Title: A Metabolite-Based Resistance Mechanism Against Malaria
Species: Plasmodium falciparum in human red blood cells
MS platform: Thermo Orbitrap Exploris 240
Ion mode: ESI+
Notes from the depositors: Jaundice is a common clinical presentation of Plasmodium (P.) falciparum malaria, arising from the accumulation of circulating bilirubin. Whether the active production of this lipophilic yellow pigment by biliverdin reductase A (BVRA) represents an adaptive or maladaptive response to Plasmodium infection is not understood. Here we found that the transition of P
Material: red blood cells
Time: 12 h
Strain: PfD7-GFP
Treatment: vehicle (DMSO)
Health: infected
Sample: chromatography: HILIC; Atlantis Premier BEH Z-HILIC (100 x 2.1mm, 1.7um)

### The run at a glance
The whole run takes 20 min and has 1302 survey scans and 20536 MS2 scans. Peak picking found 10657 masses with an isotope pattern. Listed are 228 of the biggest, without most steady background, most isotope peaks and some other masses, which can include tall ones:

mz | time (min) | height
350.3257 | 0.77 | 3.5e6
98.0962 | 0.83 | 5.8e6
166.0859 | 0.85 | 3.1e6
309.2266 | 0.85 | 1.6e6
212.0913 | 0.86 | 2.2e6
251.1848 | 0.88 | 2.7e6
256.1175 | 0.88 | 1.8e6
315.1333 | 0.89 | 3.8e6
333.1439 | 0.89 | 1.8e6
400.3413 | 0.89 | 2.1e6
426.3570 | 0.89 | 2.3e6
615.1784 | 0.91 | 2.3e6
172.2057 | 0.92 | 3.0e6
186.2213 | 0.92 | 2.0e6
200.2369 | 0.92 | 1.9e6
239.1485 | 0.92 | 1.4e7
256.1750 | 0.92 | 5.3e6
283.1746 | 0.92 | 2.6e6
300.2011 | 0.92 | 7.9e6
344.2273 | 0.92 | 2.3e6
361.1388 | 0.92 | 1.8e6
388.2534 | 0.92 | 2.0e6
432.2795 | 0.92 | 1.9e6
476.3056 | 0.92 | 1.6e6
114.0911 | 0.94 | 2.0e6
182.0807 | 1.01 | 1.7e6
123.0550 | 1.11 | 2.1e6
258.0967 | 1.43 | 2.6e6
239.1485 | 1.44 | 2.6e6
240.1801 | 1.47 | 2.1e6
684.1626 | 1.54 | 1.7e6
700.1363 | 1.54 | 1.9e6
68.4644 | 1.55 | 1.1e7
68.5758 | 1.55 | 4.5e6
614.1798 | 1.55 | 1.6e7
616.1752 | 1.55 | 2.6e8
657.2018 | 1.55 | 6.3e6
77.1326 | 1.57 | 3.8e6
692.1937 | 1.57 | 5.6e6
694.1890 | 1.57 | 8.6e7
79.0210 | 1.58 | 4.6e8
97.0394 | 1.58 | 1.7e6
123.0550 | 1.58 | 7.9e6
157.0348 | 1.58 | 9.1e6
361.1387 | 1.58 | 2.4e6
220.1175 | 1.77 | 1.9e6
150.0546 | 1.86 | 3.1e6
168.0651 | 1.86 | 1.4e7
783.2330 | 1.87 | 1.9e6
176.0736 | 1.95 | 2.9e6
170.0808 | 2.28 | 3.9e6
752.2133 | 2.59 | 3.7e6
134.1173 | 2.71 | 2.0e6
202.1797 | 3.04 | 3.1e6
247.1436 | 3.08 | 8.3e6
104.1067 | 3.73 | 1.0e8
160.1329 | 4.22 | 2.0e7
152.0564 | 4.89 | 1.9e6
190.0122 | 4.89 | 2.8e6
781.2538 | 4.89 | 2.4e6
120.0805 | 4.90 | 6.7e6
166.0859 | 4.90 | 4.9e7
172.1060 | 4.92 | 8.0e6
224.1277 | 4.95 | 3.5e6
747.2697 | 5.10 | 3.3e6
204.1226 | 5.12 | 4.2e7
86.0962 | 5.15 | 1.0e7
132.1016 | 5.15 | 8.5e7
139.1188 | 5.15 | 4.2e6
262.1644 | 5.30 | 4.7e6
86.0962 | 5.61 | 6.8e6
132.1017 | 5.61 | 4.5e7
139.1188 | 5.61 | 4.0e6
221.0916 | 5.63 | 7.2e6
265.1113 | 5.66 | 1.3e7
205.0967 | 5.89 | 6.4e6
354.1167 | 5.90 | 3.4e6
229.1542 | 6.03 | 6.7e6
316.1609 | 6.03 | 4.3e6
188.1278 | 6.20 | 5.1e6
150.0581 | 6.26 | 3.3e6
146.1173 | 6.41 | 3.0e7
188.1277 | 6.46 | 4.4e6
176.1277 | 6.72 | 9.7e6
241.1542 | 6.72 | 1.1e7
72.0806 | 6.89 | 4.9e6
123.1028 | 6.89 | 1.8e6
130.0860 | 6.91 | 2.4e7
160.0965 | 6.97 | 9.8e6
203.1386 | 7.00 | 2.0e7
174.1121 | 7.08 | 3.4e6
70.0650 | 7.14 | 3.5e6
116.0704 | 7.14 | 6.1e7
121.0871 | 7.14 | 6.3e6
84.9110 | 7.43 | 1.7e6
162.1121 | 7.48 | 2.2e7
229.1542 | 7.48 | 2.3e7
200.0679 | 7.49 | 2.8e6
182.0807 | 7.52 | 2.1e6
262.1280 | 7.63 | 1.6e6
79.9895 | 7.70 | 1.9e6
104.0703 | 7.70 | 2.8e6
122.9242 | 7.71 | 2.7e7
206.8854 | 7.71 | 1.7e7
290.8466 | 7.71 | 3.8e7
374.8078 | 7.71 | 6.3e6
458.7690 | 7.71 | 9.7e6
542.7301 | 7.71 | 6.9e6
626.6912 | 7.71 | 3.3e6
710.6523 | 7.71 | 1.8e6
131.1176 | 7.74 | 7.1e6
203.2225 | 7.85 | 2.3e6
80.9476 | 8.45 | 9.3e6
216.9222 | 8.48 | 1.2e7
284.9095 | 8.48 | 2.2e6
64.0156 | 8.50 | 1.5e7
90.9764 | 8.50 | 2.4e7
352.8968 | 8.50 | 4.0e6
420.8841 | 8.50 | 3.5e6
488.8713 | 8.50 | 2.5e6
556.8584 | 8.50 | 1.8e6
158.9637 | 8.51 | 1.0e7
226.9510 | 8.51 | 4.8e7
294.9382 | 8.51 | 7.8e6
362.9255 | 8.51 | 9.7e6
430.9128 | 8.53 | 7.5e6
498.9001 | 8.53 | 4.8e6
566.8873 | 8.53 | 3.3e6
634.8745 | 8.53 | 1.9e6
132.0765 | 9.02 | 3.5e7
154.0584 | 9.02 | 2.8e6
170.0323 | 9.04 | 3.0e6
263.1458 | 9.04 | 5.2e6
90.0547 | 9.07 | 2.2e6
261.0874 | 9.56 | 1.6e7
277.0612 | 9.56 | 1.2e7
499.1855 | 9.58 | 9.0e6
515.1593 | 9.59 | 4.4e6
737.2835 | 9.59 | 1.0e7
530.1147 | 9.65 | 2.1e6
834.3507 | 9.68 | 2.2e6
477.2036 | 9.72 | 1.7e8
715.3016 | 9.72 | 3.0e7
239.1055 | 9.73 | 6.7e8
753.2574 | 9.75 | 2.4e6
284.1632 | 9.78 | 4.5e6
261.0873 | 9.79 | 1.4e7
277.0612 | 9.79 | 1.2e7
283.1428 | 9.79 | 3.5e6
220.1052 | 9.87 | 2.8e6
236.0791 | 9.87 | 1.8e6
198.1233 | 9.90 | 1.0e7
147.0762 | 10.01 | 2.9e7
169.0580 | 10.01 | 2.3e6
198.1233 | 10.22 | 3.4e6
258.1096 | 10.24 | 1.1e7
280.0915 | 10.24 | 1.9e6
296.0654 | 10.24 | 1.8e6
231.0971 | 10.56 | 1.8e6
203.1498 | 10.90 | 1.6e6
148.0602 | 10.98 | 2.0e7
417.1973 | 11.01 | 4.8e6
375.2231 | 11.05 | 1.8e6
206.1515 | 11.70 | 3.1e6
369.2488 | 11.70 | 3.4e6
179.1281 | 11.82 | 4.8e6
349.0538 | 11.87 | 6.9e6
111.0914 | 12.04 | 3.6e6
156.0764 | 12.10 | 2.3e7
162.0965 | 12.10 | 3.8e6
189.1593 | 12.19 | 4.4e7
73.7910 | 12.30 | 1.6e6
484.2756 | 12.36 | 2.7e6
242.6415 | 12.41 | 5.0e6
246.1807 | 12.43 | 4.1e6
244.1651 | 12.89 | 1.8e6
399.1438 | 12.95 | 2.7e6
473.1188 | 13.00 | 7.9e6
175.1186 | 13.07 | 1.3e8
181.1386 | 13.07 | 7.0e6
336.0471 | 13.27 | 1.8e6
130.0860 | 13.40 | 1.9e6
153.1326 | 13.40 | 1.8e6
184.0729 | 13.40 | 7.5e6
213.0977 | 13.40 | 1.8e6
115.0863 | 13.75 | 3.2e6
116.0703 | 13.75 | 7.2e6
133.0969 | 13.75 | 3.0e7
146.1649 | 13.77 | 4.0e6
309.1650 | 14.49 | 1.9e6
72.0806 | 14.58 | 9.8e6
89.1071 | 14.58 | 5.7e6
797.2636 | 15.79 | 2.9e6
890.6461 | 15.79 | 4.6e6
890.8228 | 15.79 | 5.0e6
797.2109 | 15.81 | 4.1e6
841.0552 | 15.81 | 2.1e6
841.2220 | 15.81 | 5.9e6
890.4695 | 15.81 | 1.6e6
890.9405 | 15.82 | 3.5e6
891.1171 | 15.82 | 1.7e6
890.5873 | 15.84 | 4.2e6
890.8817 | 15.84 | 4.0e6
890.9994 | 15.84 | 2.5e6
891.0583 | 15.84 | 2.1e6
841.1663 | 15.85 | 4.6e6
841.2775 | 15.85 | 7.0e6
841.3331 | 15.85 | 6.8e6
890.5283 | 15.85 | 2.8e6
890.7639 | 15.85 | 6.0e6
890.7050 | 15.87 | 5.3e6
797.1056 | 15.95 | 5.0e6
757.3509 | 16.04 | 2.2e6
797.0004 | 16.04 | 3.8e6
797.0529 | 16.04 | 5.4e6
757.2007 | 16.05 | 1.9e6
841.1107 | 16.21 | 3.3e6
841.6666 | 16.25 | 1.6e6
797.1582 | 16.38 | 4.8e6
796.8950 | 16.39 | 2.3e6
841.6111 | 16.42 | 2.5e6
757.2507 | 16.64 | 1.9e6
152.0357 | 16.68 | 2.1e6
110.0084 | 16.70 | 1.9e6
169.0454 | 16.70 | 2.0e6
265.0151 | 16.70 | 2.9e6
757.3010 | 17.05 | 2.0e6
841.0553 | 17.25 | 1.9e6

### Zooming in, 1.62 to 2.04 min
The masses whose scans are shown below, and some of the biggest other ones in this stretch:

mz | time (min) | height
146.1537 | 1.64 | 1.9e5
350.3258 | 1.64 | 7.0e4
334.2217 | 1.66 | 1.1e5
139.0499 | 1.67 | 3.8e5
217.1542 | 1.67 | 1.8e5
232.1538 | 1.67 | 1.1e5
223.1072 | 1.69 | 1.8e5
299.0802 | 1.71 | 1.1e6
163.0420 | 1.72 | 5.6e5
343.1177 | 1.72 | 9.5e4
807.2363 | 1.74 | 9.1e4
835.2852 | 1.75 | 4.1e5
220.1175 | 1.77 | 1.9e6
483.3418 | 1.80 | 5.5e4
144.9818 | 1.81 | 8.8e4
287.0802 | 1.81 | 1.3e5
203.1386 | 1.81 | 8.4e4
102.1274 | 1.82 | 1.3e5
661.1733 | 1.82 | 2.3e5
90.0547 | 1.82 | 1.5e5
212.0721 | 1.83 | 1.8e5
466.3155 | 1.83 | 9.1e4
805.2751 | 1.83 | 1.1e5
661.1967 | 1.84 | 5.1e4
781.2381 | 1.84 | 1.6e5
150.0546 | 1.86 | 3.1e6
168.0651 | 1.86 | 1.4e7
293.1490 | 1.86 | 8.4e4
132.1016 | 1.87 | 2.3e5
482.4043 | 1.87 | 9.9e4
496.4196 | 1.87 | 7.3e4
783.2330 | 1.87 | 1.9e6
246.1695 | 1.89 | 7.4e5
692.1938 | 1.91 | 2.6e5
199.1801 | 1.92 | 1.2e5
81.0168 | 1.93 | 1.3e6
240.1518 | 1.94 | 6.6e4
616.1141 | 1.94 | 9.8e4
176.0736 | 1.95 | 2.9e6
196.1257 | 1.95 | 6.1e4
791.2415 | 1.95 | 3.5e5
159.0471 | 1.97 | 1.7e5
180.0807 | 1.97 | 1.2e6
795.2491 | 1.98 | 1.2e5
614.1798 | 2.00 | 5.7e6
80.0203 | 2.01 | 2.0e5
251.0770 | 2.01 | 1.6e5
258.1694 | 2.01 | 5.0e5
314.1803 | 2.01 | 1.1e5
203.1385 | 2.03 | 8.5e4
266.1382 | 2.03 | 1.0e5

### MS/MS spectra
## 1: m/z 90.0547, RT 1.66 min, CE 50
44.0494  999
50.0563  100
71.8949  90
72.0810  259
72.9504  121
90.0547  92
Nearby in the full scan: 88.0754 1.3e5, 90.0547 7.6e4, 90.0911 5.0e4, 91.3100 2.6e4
C3H8NO2+; most likely C3H7NO2 as [M+H]+. No structure assigned.
Chance of each structure for C3H7NO2 [M+H]+:
Sarcosine, CNCC(=O)O (17%)
beta-Alanine, NCCC(=O)O (4%)
none of these (79%)
Peak assignments:
90.0547 = C3H8NO2+ precursor
44.0494 = C2H6N+ (CH2O2 lost)

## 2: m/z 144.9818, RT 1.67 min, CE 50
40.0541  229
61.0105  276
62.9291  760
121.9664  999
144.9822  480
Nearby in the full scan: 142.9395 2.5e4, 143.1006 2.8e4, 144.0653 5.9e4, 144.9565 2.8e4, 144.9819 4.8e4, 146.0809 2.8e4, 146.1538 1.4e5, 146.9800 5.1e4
Likely inorganic or metal-containing ion.

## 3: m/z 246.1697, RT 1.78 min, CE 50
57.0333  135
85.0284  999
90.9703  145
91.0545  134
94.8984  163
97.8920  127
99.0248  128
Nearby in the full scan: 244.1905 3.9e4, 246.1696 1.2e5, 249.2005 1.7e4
Best ion formula, uncertain: C12H24NO4+.
Peak assignments:
91.0545 = C7H7+
85.0284 = C4H5O2+
57.0333 = C3H5O+

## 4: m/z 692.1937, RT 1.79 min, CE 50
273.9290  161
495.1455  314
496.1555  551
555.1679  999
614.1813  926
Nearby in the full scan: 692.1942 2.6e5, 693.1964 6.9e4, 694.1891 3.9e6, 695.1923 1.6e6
Candidate ion formulas, none certain: C34H39NNaO9S2+, score 0.22.

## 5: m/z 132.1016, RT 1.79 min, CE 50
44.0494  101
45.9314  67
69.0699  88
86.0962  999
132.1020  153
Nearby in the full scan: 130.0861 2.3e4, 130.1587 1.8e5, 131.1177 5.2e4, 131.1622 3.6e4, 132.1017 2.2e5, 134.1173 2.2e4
Likely Leucine, CC(C)CC(N)C(=O)O or a close isomer (C6H13NO2, [M+H]+). Class: Carboxylic acids and derivatives.
Peak assignments:
132.1020 = C6H14NO2+ precursor
86.0962 = C5H12N+ (CH2O2 lost)
69.0699 = C5H9+ (CH5NO2 lost)
44.0494 = C2H6N+ (C4H8O2 lost)

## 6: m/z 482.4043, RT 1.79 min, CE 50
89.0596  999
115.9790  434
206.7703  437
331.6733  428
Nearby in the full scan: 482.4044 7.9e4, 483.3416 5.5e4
Ion formula C25H56NO7+; adduct and structure open. A better scan would help confirm this. Some main peaks are unassigned, so the spectrum may be mixed.

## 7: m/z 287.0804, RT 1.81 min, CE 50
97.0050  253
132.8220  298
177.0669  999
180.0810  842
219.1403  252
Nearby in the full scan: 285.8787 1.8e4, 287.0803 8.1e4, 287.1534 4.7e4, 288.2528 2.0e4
C9H21O6P2+; most likely C9H20O6P2 as [M+H]+. No structure assigned.

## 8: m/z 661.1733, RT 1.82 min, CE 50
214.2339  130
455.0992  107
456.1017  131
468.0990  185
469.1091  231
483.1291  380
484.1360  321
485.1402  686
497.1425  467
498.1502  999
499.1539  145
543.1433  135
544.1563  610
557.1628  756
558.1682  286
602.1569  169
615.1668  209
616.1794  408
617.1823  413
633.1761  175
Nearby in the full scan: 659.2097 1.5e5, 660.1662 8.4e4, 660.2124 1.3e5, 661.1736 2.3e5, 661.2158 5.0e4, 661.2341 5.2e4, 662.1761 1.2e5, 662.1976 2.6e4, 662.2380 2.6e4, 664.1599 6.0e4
Best ion formula, uncertain: C29H34NaO16+. A better scan would help confirm this.
Peak assignments:
617.1823 = C28H34NaO14+ (CO2 lost)
615.1668 = C28H32NaO14+ (CH2O2 lost)
557.1628 = C26H30NaO12+
544.1563 = C27H28O12+•
485.1402 = C23H26NaO10+
484.1360 = C25H24O10+•
483.1291 = C25H23O10+
469.1091 = C22H22NaO10+
456.1017 = C21H21NaO10+•
455.0992 = C14H24NaO15+

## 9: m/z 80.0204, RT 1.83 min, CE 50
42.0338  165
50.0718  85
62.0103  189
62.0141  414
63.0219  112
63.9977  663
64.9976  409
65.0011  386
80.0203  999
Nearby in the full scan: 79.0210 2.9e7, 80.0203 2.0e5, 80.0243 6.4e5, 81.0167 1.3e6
No annotation. The spectrum may be mixed.

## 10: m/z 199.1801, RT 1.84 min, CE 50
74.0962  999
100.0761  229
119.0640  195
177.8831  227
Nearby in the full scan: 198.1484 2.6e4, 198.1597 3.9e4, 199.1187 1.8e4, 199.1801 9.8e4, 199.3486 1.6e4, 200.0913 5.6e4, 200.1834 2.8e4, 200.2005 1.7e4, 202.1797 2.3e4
C11H23N2O+; most likely C11H22N2O as [M+H]+. No structure assigned. Class: Organic carbonic acids and derivatives.
Chance of each structure for C11H22N2O [M+H]+:
3-cyclohexyl-1,1-diethylurea, CCN(CC)C(=O)NC1CCCCC1 (37%)
none of these (63%)
Peak assignments:
100.0761 = C5H10NO+ (C6H13N lost)
74.0962 = C4H12N+

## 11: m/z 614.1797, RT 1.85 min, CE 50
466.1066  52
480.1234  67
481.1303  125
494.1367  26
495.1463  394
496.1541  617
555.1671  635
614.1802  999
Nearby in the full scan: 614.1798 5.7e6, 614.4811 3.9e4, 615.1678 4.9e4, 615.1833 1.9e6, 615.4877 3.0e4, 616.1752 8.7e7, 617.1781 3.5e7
[2M+NH4]+ of C11H14N4O4S; a weak lead is 5'-Methylthioinosine, CSCC1OC(n2cnc3c(=O)[nH]cnc32)C(O)C1O or something close to it. This ion alone may not settle the call.
Peak assignments:
614.1802 = C22H32N9O8S2+ precursor
496.1541 = C18H26N9O4S2+
495.1463 = C20H27N6O5S2+
480.1234 = C17H22N9O4S2+

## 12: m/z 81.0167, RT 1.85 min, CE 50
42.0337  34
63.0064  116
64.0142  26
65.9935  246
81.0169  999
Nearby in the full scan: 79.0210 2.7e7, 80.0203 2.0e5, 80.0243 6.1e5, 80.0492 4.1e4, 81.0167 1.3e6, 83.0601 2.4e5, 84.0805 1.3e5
Mass differences fit H2O to 63.0064. By mass alone: 42.0337 C2H4N+.

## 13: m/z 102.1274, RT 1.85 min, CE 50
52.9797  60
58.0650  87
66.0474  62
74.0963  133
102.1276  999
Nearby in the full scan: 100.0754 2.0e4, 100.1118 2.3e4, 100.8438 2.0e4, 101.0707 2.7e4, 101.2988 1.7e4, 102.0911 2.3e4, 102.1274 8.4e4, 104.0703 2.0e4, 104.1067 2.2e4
C6H16N+; most likely C6H15N as [M+H]+. No structure assigned. Class: Organonitrogen compounds.
Chance of each structure for C6H15N [M+H]+:
Triethylamine, CCN(CC)CC (41%)
hexylamine, CCCCCCN (18%)
1,3-Dimethylbutylamine, CC(C)CC(C)N (4%)
none of these (37%)
Peak assignments:
102.1276 = C6H16N+ precursor
74.0963 = C4H12N+ (C2H4 lost)
58.0650 = C3H8N+ (C3H8 lost)

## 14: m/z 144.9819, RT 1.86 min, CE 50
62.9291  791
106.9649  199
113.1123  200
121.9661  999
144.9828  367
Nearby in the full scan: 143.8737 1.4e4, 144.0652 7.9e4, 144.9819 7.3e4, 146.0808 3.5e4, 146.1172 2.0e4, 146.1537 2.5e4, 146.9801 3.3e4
Likely inorganic or metal-containing ion.

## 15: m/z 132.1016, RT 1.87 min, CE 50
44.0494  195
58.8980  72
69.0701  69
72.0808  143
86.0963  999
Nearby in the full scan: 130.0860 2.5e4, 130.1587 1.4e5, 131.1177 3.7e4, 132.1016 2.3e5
[M+H]+ of C6H13NO2; a weak lead is Leucine, CC(C)CC(N)C(=O)O or something close to it. Class: Carboxylic acids and derivatives.
Peak assignments:
86.0963 = C5H12N+ (CH2O2 lost)
72.0808 = C4H10N+ (C2H4O2 lost)
69.0701 = C5H9+ (CH5NO2 lost)
44.0494 = C2H6N+ (C4H8O2 lost)

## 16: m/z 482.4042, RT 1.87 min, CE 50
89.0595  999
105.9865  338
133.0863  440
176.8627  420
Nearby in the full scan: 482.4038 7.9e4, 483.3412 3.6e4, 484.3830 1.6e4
C25H56NO7+; most likely C25H52O7 as [M+NH4]+. No structure assigned. Class: Organooxygen compounds. A better scan would help confirm this.

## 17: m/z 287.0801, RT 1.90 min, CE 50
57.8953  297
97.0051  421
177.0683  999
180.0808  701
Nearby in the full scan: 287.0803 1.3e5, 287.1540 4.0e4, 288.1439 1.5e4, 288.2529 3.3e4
Best ion formula, uncertain: C9H21O6P2+. A better scan would help confirm this.

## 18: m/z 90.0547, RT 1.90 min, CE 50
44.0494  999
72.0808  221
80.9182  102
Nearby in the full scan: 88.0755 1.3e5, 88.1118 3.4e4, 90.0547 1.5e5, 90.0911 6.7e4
C3H8NO2+; most likely C3H7NO2 as [M+H]+. No structure assigned.
Peak assignments:
44.0494 = C2H6N+ (CH2O2 lost)

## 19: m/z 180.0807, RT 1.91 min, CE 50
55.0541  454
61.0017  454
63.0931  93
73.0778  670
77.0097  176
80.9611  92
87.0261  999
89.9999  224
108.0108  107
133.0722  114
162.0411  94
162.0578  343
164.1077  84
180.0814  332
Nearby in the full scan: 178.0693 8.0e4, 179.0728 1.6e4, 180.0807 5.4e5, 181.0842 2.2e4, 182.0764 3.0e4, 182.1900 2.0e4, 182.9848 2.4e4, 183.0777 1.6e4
By mass alone: 55.0541 C4H7+.

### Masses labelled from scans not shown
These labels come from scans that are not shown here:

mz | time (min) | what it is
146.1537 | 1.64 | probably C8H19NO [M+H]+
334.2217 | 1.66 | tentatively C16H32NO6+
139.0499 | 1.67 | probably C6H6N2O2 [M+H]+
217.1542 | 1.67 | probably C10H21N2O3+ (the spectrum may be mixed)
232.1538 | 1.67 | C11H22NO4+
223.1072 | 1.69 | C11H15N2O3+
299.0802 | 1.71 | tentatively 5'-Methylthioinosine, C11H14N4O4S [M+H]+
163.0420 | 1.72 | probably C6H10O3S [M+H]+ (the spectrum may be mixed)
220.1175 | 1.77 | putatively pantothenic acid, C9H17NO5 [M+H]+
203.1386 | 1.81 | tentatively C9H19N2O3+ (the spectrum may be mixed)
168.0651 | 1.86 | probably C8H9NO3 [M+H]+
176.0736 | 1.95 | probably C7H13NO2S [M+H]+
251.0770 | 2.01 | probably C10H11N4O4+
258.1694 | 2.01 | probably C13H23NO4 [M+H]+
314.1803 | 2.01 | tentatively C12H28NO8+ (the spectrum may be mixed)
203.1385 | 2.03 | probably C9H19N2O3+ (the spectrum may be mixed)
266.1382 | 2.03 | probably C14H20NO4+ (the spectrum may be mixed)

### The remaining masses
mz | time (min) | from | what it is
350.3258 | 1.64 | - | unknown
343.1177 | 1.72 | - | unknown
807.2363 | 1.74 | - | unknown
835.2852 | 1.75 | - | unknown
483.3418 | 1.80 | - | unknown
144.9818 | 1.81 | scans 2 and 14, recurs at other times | probably an inorganic or metal-containing ion (perhaps background, or a peak's tail)
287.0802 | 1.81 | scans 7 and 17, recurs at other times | probably C9H20O6P2 [M+H]+ (perhaps background, or a peak's tail)
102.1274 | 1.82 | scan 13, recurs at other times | probably C6H15N [M+H]+ (perhaps background, or a peak's tail)
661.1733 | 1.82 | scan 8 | tentatively C29H34NaO16+
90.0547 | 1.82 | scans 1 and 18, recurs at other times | probably C3H7NO2 [M+H]+ (perhaps background, or a peak's tail)
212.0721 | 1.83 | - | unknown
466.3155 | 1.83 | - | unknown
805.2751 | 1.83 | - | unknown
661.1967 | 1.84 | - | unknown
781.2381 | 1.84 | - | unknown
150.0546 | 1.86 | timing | probably [M+H-H2O]+ of the molecule that gives 168.0651 (C8H9NO3)
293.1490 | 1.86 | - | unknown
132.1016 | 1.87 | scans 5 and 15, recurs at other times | likely Leucine or an isomer, C6H13NO2 [M+H]+ (perhaps background, or a peak's tail)
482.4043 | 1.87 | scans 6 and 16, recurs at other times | probably C25H52O7 [M+NH4]+ (perhaps background, or a peak's tail)
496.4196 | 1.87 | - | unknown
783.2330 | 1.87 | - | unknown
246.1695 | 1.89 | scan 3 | tentatively C12H24NO4+
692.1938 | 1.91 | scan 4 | unknown
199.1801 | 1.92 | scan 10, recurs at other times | probably C11H22N2O [M+H]+ (perhaps background, or a peak's tail)
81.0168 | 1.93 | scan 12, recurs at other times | unknown (perhaps background, or a peak's tail)
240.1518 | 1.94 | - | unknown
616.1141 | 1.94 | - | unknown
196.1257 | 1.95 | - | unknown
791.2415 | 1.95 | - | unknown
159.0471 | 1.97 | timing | probably [M+H-NH3]+ of the molecule that gives 176.0736 (C7H13NO2S)
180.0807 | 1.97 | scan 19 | unknown
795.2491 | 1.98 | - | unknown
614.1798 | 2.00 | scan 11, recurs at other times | tentatively 5'-Methylthioinosine or an isomer, C11H14N4O4S [2M+NH4]+ (perhaps background, or a peak's tail)
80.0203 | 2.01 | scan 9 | unknown

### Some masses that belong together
- At 1.86 min, 2 masses probably come from one molecule, C8H9NO3: 168.0651 [M+H]+ and 150.0546 [M+H-H2O]+.
- At 1.95 min, 2 masses probably come from one molecule, C7H13NO2S: 176.0736 [M+H]+ and 159.0471 [M+H-NH3]+.